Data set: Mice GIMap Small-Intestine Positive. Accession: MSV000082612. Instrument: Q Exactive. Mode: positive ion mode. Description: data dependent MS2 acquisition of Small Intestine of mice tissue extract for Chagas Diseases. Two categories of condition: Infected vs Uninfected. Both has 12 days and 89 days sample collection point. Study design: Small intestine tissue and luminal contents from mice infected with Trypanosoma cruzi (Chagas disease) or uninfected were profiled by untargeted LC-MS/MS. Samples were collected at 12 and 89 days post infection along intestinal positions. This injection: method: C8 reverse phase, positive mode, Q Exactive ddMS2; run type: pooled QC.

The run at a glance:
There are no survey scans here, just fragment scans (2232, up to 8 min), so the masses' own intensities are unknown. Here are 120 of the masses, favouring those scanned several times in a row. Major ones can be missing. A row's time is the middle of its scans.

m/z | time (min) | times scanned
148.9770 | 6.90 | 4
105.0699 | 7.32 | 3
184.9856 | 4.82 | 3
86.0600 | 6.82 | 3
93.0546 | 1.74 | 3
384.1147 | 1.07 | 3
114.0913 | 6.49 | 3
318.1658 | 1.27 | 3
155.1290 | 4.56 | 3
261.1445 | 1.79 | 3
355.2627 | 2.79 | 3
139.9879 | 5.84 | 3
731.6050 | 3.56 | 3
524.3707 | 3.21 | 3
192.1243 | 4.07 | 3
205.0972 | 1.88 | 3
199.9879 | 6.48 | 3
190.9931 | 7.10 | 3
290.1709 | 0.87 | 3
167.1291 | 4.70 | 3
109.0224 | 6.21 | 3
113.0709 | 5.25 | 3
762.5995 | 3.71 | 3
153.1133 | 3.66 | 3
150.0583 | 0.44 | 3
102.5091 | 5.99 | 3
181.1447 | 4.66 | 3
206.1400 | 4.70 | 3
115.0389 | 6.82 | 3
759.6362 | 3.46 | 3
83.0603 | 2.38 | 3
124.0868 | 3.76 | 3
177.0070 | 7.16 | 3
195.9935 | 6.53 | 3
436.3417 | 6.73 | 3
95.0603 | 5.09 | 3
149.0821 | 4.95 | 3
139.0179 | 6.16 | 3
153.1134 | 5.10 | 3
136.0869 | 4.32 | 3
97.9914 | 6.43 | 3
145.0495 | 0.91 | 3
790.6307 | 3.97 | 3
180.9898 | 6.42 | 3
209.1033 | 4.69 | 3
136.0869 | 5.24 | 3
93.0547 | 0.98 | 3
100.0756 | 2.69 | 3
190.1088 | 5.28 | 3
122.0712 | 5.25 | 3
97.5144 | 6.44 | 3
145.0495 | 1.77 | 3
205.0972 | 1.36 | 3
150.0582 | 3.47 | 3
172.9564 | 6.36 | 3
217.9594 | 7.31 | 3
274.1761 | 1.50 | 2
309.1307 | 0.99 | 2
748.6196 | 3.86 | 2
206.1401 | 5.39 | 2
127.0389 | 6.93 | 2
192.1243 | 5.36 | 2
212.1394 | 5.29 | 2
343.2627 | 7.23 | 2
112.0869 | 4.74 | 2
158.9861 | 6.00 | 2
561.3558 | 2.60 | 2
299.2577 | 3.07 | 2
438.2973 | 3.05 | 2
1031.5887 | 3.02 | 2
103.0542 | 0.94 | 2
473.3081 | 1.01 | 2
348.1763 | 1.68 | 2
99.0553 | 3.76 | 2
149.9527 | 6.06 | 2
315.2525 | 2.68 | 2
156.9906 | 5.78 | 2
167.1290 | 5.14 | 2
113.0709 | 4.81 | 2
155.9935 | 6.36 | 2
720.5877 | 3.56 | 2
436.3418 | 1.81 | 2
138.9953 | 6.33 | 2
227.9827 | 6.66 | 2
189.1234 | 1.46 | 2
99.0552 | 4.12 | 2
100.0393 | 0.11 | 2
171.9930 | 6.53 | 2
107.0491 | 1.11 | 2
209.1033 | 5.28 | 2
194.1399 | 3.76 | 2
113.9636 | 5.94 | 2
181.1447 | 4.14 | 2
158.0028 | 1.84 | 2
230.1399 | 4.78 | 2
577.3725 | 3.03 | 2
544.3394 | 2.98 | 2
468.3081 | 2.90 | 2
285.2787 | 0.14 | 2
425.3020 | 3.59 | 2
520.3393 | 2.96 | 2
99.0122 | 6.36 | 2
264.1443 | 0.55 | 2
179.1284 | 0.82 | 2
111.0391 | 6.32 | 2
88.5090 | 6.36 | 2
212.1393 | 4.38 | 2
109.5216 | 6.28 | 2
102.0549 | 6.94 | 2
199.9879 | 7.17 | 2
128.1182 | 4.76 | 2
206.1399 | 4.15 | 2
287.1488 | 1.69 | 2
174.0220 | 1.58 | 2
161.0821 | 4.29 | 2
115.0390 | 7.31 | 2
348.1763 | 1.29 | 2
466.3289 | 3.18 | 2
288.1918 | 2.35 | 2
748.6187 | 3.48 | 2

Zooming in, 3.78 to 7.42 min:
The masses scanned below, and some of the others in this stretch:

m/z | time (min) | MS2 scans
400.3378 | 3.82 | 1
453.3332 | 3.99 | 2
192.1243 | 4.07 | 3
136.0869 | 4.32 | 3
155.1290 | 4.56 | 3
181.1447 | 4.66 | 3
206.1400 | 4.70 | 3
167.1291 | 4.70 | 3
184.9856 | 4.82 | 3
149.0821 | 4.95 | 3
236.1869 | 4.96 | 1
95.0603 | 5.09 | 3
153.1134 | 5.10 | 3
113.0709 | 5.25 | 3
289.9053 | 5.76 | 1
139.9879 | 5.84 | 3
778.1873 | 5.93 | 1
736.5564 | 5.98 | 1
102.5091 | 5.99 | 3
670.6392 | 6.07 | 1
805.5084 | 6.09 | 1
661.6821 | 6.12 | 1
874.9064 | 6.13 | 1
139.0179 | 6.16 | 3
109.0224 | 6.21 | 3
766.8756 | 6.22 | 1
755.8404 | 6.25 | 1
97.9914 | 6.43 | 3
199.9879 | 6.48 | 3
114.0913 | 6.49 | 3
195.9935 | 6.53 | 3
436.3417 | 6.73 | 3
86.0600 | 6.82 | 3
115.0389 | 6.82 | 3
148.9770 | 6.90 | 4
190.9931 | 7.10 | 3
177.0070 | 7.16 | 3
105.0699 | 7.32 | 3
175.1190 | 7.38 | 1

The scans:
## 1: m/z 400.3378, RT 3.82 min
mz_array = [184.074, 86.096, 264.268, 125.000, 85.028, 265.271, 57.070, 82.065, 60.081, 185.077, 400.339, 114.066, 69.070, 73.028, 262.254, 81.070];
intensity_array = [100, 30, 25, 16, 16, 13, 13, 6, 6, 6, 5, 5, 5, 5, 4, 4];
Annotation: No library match. No confident formula. By mass alone: 114.066 C4H8N3O+, 86.096 C5H12N+, 85.028 C4H5O2+, 82.065 C5H8N+, 60.081 C3H10N+, 57.070 C4H9+.

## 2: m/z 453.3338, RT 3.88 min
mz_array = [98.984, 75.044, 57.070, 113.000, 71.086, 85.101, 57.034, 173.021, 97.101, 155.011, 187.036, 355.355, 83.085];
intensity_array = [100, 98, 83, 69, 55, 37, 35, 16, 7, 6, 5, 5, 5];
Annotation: Tentatively the lipid LPA O-20:0 (C23H49O6P, [M+H]+).
Assigned peaks: 57.034 C3H5O+; 57.070 C4H9+; 71.086 C5H11+; 75.044 C3H7O2+; 83.085 C6H11+; 85.101 C6H13+; 97.101 C7H13+; 98.984 H4O4P+; 113.000 CH6O4P+; 155.011 C3H8O5P+; 173.021 C3H10O6P+; 187.036 C4H12O6P+

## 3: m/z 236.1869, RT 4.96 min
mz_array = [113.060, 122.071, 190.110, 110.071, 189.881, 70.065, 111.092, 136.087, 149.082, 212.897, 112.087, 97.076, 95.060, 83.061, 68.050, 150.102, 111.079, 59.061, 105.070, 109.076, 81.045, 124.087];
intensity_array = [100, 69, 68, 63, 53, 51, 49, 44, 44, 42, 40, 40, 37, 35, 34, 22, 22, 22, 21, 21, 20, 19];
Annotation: Ion formula probably C12H22N5+. This ion alone may not settle the call.
Assigned peaks: 59.061 C2H7N2+; 68.050 C4H6N+; 70.065 C4H8N+; 81.045 C4H5N2+; 83.061 C4H7N2+; 95.060 C5H7N2+; 97.076 C5H9N2+; 105.070 C8H9+; 109.076 C6H9N2+; 110.071 C5H8N3+; 111.092 C6H11N2+; 112.087 C5H10N3+; 122.071 C6H8N3+; 124.087 C6H10N3+; 136.087 C7H10N3+; 149.082 C7H9N4+ (loss of C5H13N); 150.102 C8H12N3+ (loss of C4H10N2)

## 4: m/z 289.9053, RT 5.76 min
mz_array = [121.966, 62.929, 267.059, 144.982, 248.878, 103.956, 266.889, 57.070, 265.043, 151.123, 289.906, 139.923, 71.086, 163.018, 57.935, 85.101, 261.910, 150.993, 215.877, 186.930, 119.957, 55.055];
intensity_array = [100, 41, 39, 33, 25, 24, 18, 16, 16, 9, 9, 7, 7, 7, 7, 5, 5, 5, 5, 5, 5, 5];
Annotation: Reads as inorganic or metal-containing ion.

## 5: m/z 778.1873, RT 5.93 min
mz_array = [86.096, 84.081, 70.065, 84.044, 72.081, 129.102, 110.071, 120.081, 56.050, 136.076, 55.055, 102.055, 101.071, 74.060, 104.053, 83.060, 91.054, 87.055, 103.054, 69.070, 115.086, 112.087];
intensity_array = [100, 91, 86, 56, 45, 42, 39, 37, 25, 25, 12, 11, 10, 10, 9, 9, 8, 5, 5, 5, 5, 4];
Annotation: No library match. No confident formula. By mass alone: 136.076 C8H10NO+, 129.102 C6H13N2O+, 120.081 C8H10N+, 110.071 C5H8N3+, 102.055 C4H8NO2+, 101.071 C4H9N2O+, 91.054 C7H7+, 86.096 C5H12N+, 84.081 C5H10N+, 84.044 C4H6NO+, 83.060 C4H7N2+, 74.060 C3H8NO+, 72.081 C4H10N+, 70.065 C4H8N+, 56.050 C3H6N+, 55.055 C4H7+.

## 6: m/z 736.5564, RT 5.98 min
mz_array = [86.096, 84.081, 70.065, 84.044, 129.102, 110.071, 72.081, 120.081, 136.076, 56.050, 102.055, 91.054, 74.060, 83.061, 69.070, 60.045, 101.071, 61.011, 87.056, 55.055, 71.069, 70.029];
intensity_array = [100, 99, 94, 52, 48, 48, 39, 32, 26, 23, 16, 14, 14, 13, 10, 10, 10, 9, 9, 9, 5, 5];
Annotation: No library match. No confident formula. By mass alone: 136.076 C8H10NO+, 129.102 C6H13N2O+, 120.081 C8H10N+, 110.071 C5H8N3+, 102.055 C4H8NO2+, 101.071 C4H9N2O+, 91.054 C7H7+, 87.056 C3H7N2O+, 86.096 C5H12N+, 84.081 C5H10N+, 84.044 C4H6NO+, 83.061 C4H7N2+, 74.060 C3H8NO+, 72.081 C4H10N+, 70.065 C4H8N+, 69.070 C5H9+, 60.045 C2H6NO+, 56.050 C3H6N+, 55.055 C4H7+.

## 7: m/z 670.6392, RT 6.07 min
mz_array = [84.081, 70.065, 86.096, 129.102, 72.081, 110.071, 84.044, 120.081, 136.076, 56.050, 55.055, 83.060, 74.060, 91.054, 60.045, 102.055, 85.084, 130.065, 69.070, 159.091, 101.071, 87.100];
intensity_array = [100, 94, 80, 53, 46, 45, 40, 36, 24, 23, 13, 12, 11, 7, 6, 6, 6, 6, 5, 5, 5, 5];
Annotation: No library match. No confident formula. By mass alone: 159.091 C10H11N2+, 136.076 C8H10NO+, 130.065 C9H8N+, 129.102 C6H13N2O+, 120.081 C8H10N+, 110.071 C5H8N3+, 102.055 C4H8NO2+, 91.054 C7H7+, 86.096 C5H12N+, 84.081 C5H10N+, 84.044 C4H6NO+, 83.060 C4H7N2+, 74.060 C3H8NO+, 72.081 C4H10N+, 70.065 C4H8N+, 69.070 C5H9+, 60.045 C2H6NO+, 56.050 C3H6N+, 55.055 C4H7+.

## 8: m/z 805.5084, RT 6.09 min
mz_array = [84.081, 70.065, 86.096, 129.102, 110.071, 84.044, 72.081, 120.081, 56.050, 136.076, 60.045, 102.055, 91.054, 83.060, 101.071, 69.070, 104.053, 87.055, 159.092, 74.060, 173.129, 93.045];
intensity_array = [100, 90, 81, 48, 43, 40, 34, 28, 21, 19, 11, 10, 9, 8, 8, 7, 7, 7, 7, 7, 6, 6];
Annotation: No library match. No confident formula. By mass alone: 173.129 C8H17N2O2+, 159.092 C10H11N2+, 136.076 C8H10NO+, 129.102 C6H13N2O+, 120.081 C8H10N+, 110.071 C5H8N3+, 102.055 C4H8NO2+, 101.071 C4H9N2O+, 93.045 C5H5N2+, 91.054 C7H7+, 87.055 C3H7N2O+, 86.096 C5H12N+, 84.081 C5H10N+, 84.044 C4H6NO+, 83.060 C4H7N2+, 74.060 C3H8NO+, 72.081 C4H10N+, 70.065 C4H8N+, 69.070 C5H9+, 60.045 C2H6NO+, 56.050 C3H6N+.

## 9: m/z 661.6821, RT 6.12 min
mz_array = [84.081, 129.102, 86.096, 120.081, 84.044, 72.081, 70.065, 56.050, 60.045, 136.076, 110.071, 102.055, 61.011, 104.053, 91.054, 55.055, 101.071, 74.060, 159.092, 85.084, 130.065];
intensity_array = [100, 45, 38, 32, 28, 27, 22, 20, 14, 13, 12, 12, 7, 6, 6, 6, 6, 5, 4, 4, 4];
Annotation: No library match. No confident formula. By mass alone: 136.076 C8H10NO+, 129.102 C6H13N2O+, 120.081 C8H10N+, 110.071 C5H8N3+, 102.055 C4H8NO2+, 101.071 C4H9N2O+, 91.054 C7H7+, 86.096 C5H12N+, 84.081 C5H10N+, 84.044 C4H6NO+, 72.081 C4H10N+, 70.065 C4H8N+, 60.045 C2H6NO+, 56.050 C3H6N+, 55.055 C4H7+.

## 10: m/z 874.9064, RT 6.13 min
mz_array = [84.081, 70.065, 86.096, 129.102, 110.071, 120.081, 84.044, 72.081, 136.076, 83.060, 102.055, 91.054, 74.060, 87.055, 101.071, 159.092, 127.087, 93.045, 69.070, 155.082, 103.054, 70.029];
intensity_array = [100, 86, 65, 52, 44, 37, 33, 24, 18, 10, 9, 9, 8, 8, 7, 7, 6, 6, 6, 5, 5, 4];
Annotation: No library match. No confident formula. By mass alone: 159.092 C10H11N2+, 136.076 C8H10NO+, 129.102 C6H13N2O+, 127.087 C6H11N2O+, 120.081 C8H10N+, 110.071 C5H8N3+, 102.055 C4H8NO2+, 101.071 C4H9N2O+, 93.045 C5H5N2+, 91.054 C7H7+, 87.055 C3H7N2O+, 86.096 C5H12N+, 84.081 C5H10N+, 84.044 C4H6NO+, 83.060 C4H7N2+, 74.060 C3H8NO+, 72.081 C4H10N+, 70.065 C4H8N+, 69.070 C5H9+.

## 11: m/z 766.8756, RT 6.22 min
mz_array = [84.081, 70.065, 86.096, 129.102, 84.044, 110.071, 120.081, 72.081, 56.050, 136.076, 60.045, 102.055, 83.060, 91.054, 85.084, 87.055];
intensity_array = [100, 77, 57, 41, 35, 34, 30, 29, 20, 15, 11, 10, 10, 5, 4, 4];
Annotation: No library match. No confident formula. By mass alone: 136.076 C8H10NO+, 129.102 C6H13N2O+, 120.081 C8H10N+, 110.071 C5H8N3+, 102.055 C4H8NO2+, 91.054 C7H7+, 86.096 C5H12N+, 84.081 C5H10N+, 84.044 C4H6NO+, 83.060 C4H7N2+, 72.081 C4H10N+, 70.065 C4H8N+, 60.045 C2H6NO+, 56.050 C3H6N+.

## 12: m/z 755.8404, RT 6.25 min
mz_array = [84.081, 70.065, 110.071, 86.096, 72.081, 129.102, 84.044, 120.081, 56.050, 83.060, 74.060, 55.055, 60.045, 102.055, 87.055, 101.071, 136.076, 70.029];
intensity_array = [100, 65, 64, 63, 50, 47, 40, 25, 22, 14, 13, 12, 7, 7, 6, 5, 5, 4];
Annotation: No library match. No confident formula. By mass alone: 136.076 C8H10NO+, 129.102 C6H13N2O+, 120.081 C8H10N+, 110.071 C5H8N3+, 102.055 C4H8NO2+, 101.071 C4H9N2O+, 87.055 C3H7N2O+, 86.096 C5H12N+, 84.081 C5H10N+, 84.044 C4H6NO+, 83.060 C4H7N2+, 74.060 C3H8NO+, 72.081 C4H10N+, 70.065 C4H8N+, 60.045 C2H6NO+, 56.050 C3H6N+, 55.055 C4H7+.

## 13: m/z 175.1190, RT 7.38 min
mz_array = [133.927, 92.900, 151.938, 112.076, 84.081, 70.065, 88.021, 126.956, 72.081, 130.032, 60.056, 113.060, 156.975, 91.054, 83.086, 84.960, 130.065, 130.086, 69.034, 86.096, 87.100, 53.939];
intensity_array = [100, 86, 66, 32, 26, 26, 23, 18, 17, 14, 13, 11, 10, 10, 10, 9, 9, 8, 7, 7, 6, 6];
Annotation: Ion formula probably C6H15N4O2+. This spectrum alone may not be enough to confirm it. Much of the strong signal is not assigned to this ion.

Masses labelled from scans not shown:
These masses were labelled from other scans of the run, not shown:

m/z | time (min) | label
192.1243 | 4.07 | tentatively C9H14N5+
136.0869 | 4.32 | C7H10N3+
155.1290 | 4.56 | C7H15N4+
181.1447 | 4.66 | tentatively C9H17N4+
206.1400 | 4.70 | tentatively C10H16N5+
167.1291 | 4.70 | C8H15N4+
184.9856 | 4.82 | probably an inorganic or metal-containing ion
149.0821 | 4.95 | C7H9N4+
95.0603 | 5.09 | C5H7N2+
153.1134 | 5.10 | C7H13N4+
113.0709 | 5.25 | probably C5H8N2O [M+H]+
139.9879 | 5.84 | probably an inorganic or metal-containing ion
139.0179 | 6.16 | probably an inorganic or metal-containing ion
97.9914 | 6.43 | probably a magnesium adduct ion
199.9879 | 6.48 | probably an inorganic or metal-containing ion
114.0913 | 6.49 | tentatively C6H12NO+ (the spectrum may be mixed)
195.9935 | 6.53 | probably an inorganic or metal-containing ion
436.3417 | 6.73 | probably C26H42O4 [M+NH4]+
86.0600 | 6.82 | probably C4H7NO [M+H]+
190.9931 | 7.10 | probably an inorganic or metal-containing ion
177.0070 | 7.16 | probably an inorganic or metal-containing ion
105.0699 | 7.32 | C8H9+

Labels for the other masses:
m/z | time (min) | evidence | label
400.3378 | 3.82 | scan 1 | unknown
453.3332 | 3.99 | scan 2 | tentatively LPA O-20:0, C23H49O6P [M+H]+
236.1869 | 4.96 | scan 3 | tentatively C12H22N5+
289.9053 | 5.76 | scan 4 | probably an inorganic or metal-containing ion
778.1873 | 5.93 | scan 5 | unknown
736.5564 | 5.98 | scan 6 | unknown
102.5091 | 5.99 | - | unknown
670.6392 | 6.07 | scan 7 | unknown
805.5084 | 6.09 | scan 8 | unknown
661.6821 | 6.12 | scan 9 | unknown
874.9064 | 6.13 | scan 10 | unknown
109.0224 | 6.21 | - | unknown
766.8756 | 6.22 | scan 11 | unknown
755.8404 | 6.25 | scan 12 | unknown
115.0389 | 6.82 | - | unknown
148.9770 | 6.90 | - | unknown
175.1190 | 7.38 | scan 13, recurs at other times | tentatively C6H15N4O2+ (the spectrum may be mixed) (perhaps background, or a peak's tail)